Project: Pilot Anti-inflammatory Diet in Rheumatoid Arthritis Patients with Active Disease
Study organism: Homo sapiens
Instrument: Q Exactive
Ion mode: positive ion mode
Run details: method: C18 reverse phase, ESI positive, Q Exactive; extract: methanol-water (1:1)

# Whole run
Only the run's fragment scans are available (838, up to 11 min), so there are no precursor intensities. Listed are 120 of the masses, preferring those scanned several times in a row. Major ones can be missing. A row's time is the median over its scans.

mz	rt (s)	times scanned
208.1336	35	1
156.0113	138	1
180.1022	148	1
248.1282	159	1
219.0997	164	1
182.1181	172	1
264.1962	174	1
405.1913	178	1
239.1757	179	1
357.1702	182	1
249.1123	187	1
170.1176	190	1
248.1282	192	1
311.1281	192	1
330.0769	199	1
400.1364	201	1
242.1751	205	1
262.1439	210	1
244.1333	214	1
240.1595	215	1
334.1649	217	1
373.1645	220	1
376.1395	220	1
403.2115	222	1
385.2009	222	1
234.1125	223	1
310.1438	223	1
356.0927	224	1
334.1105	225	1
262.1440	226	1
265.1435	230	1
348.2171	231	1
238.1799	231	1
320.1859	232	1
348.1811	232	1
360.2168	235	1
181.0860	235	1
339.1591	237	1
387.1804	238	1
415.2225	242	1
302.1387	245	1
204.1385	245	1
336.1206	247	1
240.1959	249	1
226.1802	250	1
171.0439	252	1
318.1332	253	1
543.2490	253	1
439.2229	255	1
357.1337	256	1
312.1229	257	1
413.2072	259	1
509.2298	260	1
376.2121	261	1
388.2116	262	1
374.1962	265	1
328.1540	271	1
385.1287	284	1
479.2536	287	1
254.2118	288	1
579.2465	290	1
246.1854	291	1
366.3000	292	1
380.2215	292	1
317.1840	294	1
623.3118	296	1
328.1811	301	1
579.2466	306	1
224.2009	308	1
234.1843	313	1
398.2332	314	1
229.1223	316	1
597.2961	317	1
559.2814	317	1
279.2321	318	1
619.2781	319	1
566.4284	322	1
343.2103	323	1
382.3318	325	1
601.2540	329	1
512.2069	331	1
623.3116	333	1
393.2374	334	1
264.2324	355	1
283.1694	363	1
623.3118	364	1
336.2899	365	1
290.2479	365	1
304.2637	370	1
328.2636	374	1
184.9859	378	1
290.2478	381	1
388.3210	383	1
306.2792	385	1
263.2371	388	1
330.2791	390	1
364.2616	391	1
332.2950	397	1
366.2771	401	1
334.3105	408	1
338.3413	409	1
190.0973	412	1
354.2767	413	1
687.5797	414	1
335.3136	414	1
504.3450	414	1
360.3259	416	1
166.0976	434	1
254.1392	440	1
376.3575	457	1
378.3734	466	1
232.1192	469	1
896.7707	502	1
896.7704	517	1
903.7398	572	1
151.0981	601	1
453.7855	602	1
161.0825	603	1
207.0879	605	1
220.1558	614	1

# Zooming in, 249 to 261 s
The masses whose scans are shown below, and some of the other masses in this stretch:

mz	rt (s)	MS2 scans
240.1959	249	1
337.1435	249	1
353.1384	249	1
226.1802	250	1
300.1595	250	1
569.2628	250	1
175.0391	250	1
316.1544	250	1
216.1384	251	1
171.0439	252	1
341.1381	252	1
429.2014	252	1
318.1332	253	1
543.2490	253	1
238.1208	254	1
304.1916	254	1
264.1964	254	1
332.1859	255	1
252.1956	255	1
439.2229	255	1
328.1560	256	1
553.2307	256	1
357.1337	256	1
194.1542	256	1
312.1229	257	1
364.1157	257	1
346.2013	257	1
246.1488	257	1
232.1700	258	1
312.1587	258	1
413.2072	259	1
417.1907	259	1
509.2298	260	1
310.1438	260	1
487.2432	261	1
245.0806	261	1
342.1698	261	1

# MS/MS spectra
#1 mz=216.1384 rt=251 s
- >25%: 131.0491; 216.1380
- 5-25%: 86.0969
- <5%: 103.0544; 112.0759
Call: [M+H]+ of C14H17NO; best candidate, uncertain: N-Cinnamoylpiperidine, O=C(C=Cc1ccccc1)N1CCCCC1. Estimated probability 0.53. Likely class: Cinnamic acids and derivatives.
Fragment ions: 86.0969: C5H12N+; 103.0544: C8H7+; 112.0759: C6H10NO+; 131.0491: C9H7O+; 216.1380: precursor
Candidates for C14H17NO [M+H]+, with the chance of each: 0.53 N-Cinnamoylpiperidine, O=C(C=Cc1ccccc1)N1CCCCC1; 0.47 not listed

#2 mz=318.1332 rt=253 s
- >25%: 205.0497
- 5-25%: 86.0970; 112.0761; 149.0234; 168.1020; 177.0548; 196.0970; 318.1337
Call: [M+H]+ of C17H19NO5, probably Piperodione, O=C(CCC(=O)c1ccc2c(c1)OCO2)C(=O)N1CCCCC1. Estimated probability 0.73.
Fragment ions: 86.0970: C5H12N+ (piece *N1CCCCC1); 112.0761: C6H10NO+ (piece *C(=O)N1CCCCC1); 149.0234: C8H5O3+ (piece *C(=O)c1ccc2c(c1)OCO2); 168.1020: C9H14NO2+ (piece *CCC(=O)C(=O)N1CCCCC1); 177.0548: C10H9O3+ (piece *CCC(=O)c1ccc2c(c1)OCO2); 196.0970: C10H14NO3+ (piece *C(=O)CCC(=O)C(=O)N1CCCCC1); 205.0497: C11H9O4+ (piece *C(=O)CCC(=O)c1ccc2c(c1)OCO2); 318.1337: precursor
Candidates for C17H19NO5 [M+H]+, with the chance of each: 0.73 Piperodione, O=C(CCC(=O)c1ccc2c(c1)OCO2)C(=O)N1CCCCC1; 0.27 not listed

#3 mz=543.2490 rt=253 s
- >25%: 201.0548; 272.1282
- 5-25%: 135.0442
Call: Composition C32H35N2O6+; not identified further. Estimated probability 1.00. Likely class: Benzodioxoles.
Fragment ions: 135.0442: C8H7O2+; 201.0548: C12H9O3+; 272.1282: C16H18NO3+

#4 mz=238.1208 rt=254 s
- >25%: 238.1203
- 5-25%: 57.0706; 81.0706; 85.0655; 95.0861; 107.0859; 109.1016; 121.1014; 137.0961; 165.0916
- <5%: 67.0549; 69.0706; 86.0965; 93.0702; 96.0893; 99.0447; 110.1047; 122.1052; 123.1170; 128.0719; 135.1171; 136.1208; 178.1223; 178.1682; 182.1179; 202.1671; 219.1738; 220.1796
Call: Elutes with scan 1, and the two masses fit one molecule, C14H17NO, as [M+H]+ there and [M+Na]+ here. That would make the ion C14H17NNaO+.
Fragment ions: 57.0706: C4H9+; 67.0549: C5H7+; 69.0706: C5H9+; 81.0706: C6H9+; 85.0655: C5H9O+; 86.0965: C5H12N+; 93.0702: C7H9+; 95.0861: C7H11+; 107.0859: C8H11+; 109.1016: C8H13+; 121.1014: C9H13+; 123.1170: C9H15+; 135.1171: C10H15+; 137.0961: C9H13O+; 178.1223: C11H16NO+; 238.1203: precursor

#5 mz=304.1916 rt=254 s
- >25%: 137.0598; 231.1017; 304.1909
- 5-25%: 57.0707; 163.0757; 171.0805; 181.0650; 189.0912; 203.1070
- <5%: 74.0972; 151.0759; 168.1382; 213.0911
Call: Candidate ion formulas, none certain: C18H26NO3+ 0.57. If right, neutral C18H25NO3, [M+H]+. If C18H26NO3+: assigned ions: 231.1017 C14H15O3+, 203.1070 C13H15O2+, 189.0912 C12H13O2+, 171.0805 C12H11O+, 168.1382 C10H18NO+, 163.0757 C10H11O2+, 151.0759 C9H11O2+, 137.0598 C8H9O2+, 74.0972 C4H12N+, 57.0707 C4H9+.

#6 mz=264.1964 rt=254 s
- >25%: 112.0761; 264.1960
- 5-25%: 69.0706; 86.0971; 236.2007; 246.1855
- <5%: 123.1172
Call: Composition C16H26NO2+; not identified further. Estimated probability 0.98.
Fragment ions: 69.0706: C5H9+; 86.0971: C5H12N+; 112.0761: C6H10NO+; 123.1172: C9H15+; 236.2007: C15H26NO+; 246.1855: C16H24NO+; 264.1960: precursor

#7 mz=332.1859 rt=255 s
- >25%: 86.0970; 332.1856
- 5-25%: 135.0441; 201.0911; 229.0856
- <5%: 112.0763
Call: Composition C19H26NO4+; not identified further. Estimated probability 0.99. Likely class: Benzodioxoles.
Fragment ions: 86.0970: C5H12N+; 112.0763: C6H10NO+; 135.0441: C8H7O2+; 201.0911: C13H13O2+; 229.0856: C14H13O3+; 332.1856: precursor

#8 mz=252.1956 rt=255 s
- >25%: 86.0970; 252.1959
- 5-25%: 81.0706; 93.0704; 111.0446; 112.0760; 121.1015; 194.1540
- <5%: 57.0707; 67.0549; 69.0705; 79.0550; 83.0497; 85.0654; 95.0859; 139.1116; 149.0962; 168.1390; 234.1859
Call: Composition C15H26NO2+; not identified further. Estimated probability 0.99.
Fragment ions: 57.0707: C4H9+; 67.0549: C5H7+; 69.0705: C5H9+; 79.0550: C6H7+; 81.0706: C6H9+; 83.0497: C5H7O+; 85.0654: C5H9O+; 86.0970: C5H12N+; 93.0704: C7H9+; 95.0859: C7H11+; 111.0446: C6H7O2+; 112.0760: C6H10NO+; 121.1015: C9H13+; 139.1116: C9H15O+; 149.0962: C10H13O+; 168.1390: C10H18NO+; 194.1540: C12H20NO+; 234.1859: C15H24NO+; 252.1959: precursor

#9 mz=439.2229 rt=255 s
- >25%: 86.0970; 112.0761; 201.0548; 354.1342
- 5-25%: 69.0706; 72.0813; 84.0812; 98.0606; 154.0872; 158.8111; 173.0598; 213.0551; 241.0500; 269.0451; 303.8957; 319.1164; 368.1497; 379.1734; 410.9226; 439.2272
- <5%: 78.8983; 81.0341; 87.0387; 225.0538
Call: Tentative composition C25H31N2O5+. Estimated probability 0.81.
Fragment ions: 69.0706: C5H9+; 72.0813: C4H10N+; 81.0341: C5H5O+; 84.0812: C5H10N+; 86.0970: C5H12N+; 98.0606: C5H8NO+; 112.0761: C6H10NO+; 154.0872: C8H12NO2+; 173.0598: C11H9O2+; 201.0548: C12H9O3+; 213.0551: C13H9O3+; 241.0500: C14H9O4+; 269.0451: C15H9O5+; 354.1342: C20H20NO5+; 368.1497: C21H22NO5+; 439.2272: precursor

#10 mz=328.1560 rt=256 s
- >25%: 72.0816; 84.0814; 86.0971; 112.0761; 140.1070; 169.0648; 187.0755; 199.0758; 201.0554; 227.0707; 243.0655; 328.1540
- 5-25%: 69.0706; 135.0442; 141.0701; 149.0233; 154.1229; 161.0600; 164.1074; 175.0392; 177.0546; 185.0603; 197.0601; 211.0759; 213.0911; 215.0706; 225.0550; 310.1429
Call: Likely formula C19H21NO4 ([M+H]+, ion C19H22NO4+). Estimated probability 0.76. Likely class: Benzodioxoles.
Fragment ions: 69.0706: C5H9+; 72.0816: C4H10N+; 84.0814: C5H10N+; 86.0971: C5H12N+; 112.0761: C6H10NO+; 135.0442: C8H7O2+; 140.1070: C8H14NO+; 141.0701: C11H9+; 149.0233: C8H5O3+; 154.1229: C9H16NO+; 161.0600: C10H9O2+; 164.1074: C10H14NO+; 169.0648: C12H9O+; 175.0392: C10H7O3+; 177.0546: C10H9O3+; 185.0603: C12H9O2+; 187.0755: C12H11O2+; 197.0601: C13H9O2+; 199.0758: C13H11O2+; 201.0554: C12H9O3+; 211.0759: C14H11O2+; 213.0911: C14H13O2+; 215.0706: C13H11O3+; 225.0550: C14H9O3+; 227.0707: C14H11O3+; 243.0655: C14H11O4+; 328.1540: precursor

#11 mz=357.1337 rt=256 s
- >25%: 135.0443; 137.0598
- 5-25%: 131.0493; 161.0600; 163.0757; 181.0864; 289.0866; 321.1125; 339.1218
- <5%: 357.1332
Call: Tentatively Haplomyrfolin, COc1cc(CC2COC(=O)C2Cc2ccc3c(c2)OCO3)ccc1O or a related isomer (C20H20O6, [M+H]+). Estimated probability 0.52. Likely class: Furanoid lignans.
Fragment ions: 131.0493: C9H7O+; 135.0443: C8H7O2+; 137.0598: C8H9O2+; 161.0600: C10H9O2+; 163.0757: C10H11O2+; 181.0864: C10H13O3+; 289.0866: C19H13O3+; 321.1125: C20H17O4+; 357.1332: precursor
Candidates for C20H20O6 [M+H]+, with the chance of each: 0.28 Haplomyrfolin, COc1cc(CC2COC(=O)C2Cc2ccc3c(c2)OCO3)ccc1O; 0.04 Pluviatolide, COc1cc(CC2C(=O)OCC2Cc2ccc3c(c2)OCO3)ccc1O; 0.68 not listed

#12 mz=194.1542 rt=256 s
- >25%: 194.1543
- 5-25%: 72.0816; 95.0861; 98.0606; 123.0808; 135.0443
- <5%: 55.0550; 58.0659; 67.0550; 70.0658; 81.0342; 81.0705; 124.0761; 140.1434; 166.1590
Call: A weak lead: FA 8:2 amide of pyrrolidine, C12H19NO, [M+H]+. Estimated probability 0.80.
Fragment ions: 55.0550: C4H7+; 58.0659: C3H8N+; 67.0550: C5H7+; 70.0658: C4H8N+; 72.0816: C4H10N+; 81.0342: C5H5O+; 81.0705: C6H9+; 95.0861: C7H11+; 98.0606: C5H8NO+; 123.0808: C8H11O+; 124.0761: C7H10NO+; 140.1434: C9H18N+; 166.1590: C11H20N+; 194.1543: precursor

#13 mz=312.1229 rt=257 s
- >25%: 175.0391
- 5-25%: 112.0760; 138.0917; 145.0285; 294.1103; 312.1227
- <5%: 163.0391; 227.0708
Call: Composition C18H18NO4+; not identified further. Estimated probability 0.96.
Fragment ions: 112.0760: C6H10NO+; 138.0917: C8H12NO+; 145.0285: C9H5O2+; 163.0391: C9H7O3+; 175.0391: C10H7O3+; 227.0708: C14H11O3+; 312.1227: precursor

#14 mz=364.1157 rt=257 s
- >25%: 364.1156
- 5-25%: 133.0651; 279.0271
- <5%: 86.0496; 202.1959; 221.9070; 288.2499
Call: Candidate ion formulas, none certain: C19H17F3NO3+ 0.26; C19H19NNaO5+ 0.09.

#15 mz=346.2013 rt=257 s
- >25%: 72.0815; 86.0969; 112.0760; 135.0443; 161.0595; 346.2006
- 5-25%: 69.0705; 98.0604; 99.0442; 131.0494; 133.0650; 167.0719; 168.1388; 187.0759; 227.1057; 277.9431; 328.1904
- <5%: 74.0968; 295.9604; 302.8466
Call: Composition C20H28NO4+; not identified further. Estimated probability 1.00. Likely class: Benzodioxoles.
Fragment ions: 69.0705: C5H9+; 72.0815: C4H10N+; 74.0968: C4H12N+; 86.0969: C5H12N+; 98.0604: C5H8NO+; 99.0442: C5H7O2+; 112.0760: C6H10NO+; 131.0494: C9H7O+; 133.0650: C9H9O+; 135.0443: C8H7O2+; 161.0595: C10H9O2+; 168.1388: C10H18NO+; 187.0759: C12H11O2+; 328.1904: C20H26NO3+; 346.2006: precursor

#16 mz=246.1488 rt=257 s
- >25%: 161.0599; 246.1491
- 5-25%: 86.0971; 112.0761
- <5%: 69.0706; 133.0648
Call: [M+H]+ of C15H19NO2; best candidate, uncertain: 3-(4-methoxyphenyl)-1-piperidin-1-ylprop-2-en-1-one, COc1ccc(C=CC(=O)N2CCCCC2)cc1. Estimated probability 0.57.
Fragment ions: 69.0706: C5H9+; 86.0971: C5H12N+; 112.0761: C6H10NO+; 133.0648: C9H9O+; 161.0599: C10H9O2+; 246.1491: precursor
Candidates for C15H19NO2 [M+H]+, with the chance of each: 0.57 3-(4-methoxyphenyl)-1-piperidin-1-ylprop-2-en-1-one, COc1ccc(C=CC(=O)N2CCCCC2)cc1; 0.43 not listed

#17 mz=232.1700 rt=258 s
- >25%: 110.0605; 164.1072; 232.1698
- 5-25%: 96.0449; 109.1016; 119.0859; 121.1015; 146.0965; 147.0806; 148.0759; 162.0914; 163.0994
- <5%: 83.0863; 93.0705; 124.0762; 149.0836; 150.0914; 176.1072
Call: Tentative composition C15H22NO+. Estimated probability 0.85.
Fragment ions: 83.0863: C6H11+; 93.0705: C7H9+; 96.0449: C5H6NO+; 109.1016: C8H13+; 110.0605: C6H8NO+; 119.0859: C9H11+; 121.1015: C9H13+; 124.0762: C7H10NO+; 146.0965: C10H12N+; 147.0806: C10H11O+; 148.0759: C9H10NO+; 150.0914: C9H12NO+; 162.0914: C10H12NO+; 163.0994: C10H13NO+•; 164.1072: C10H14NO+; 176.1072: C11H14NO+; 232.1698: precursor

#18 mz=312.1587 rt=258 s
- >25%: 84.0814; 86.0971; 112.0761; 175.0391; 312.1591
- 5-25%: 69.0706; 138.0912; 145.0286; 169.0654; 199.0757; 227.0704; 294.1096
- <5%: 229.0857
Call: Likely formula C19H21NO3 ([M+H]+, ion C19H22NO3+). Estimated probability 0.71.
Fragment ions: 69.0706: C5H9+; 84.0814: C5H10N+; 86.0971: C5H12N+; 112.0761: C6H10NO+; 138.0912: C8H12NO+; 145.0286: C9H5O2+; 169.0654: C12H9O+; 175.0391: C10H7O3+; 199.0757: C13H11O2+; 227.0704: C14H11O3+; 229.0857: C14H13O3+; 312.1591: precursor
Candidates for C19H21NO3 [M+H]+, with the chance of each: 0.39 Piperettine, O=C(C=CC=CC=Cc1ccc2c(c1)OCO2)N1CCCCC1; 0.61 not listed

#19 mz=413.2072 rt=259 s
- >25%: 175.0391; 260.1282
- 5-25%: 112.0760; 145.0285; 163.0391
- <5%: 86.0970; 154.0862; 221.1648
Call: Likely formula C23H28N2O5 ([M+H]+, ion C23H29N2O5+). Estimated probability 0.81. Likely class: Benzodioxoles.
Fragment ions: 86.0970: C5H12N+; 112.0760: C6H10NO+; 145.0285: C9H5O2+; 154.0862: C8H12NO2+; 163.0391: C9H7O3+; 175.0391: C10H7O3+; 221.1648: C13H21N2O+; 260.1282: C15H18NO3+

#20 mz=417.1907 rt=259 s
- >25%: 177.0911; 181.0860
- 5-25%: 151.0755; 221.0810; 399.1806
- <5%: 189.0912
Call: [M+H]+ of C23H28O7; best candidate, uncertain: COc1ccc(CC2COC(=O)C2Cc2cc(OC)c(OC)c(OC)c2)cc1OC. Estimated probability 0.53.
Fragment ions: 151.0755: C9H11O2+; 177.0911: C11H13O2+; 181.0860: C10H13O3+; 189.0912: C12H13O2+; 221.0810: C12H13O4+; 399.1806: C23H27O6+
Candidates for C23H28O7 [M+H]+, with the chance of each: 0.53 COc1ccc(CC2COC(=O)C2Cc2cc(OC)c(OC)c(OC)c2)cc1OC; 0.47 not listed

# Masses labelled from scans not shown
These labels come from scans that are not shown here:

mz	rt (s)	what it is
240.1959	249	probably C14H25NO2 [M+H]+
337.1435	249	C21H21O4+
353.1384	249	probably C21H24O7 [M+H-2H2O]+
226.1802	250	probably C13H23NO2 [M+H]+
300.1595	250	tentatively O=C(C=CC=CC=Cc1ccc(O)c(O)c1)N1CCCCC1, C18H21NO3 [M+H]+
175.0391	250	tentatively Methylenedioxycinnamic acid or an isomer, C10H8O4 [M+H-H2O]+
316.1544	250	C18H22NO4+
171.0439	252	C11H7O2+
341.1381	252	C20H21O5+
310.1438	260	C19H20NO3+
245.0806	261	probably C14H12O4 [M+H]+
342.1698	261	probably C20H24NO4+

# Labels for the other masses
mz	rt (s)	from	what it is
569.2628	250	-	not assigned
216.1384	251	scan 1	tentatively N-Cinnamoylpiperidine, C14H17NO [M+H]+
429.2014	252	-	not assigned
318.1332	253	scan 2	likely Piperodione, C17H19NO5 [M+H]+
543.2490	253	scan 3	C32H35N2O6+
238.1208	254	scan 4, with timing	probably [M+Na]+ of the molecule that gives 216.1384 (tentatively N-Cinnamoylpiperidine)
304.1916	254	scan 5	not assigned
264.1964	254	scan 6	C16H26NO2+
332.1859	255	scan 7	C19H26NO4+
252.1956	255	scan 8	C15H26NO2+
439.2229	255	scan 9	tentatively C25H31N2O5+
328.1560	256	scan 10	probably C19H21NO4 [M+H]+
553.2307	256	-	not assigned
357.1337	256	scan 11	tentatively Haplomyrfolin or an isomer, C20H20O6 [M+H]+
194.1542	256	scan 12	tentatively FA 8:2 amide of pyrrolidine, C12H19NO [M+H]+
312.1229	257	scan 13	C18H18NO4+
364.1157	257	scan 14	not assigned
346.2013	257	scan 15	C20H28NO4+
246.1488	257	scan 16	tentatively 3-(4-methoxyphenyl)-1-piperidin-1-ylprop-2-en-1-one, C15H19NO2 [M+H]+
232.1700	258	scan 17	tentatively C15H22NO+
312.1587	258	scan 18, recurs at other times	probably C19H21NO3 [M+H]+ (perhaps background, or a peak's tail)
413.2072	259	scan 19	probably C23H28N2O5 [M+H]+
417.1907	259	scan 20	tentatively COc1ccc(CC2COC(=O)C2Cc2cc(OC)c(OC)c(OC)c2)cc1OC, C23H28O7 [M+H]+
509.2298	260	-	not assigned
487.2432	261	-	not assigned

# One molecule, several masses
- At 251 s, 2 masses probably come from one molecule, tentatively N-Cinnamoylpiperidine (C14H17NO): 216.1384 [M+H]+ and 238.1208 [M+Na]+.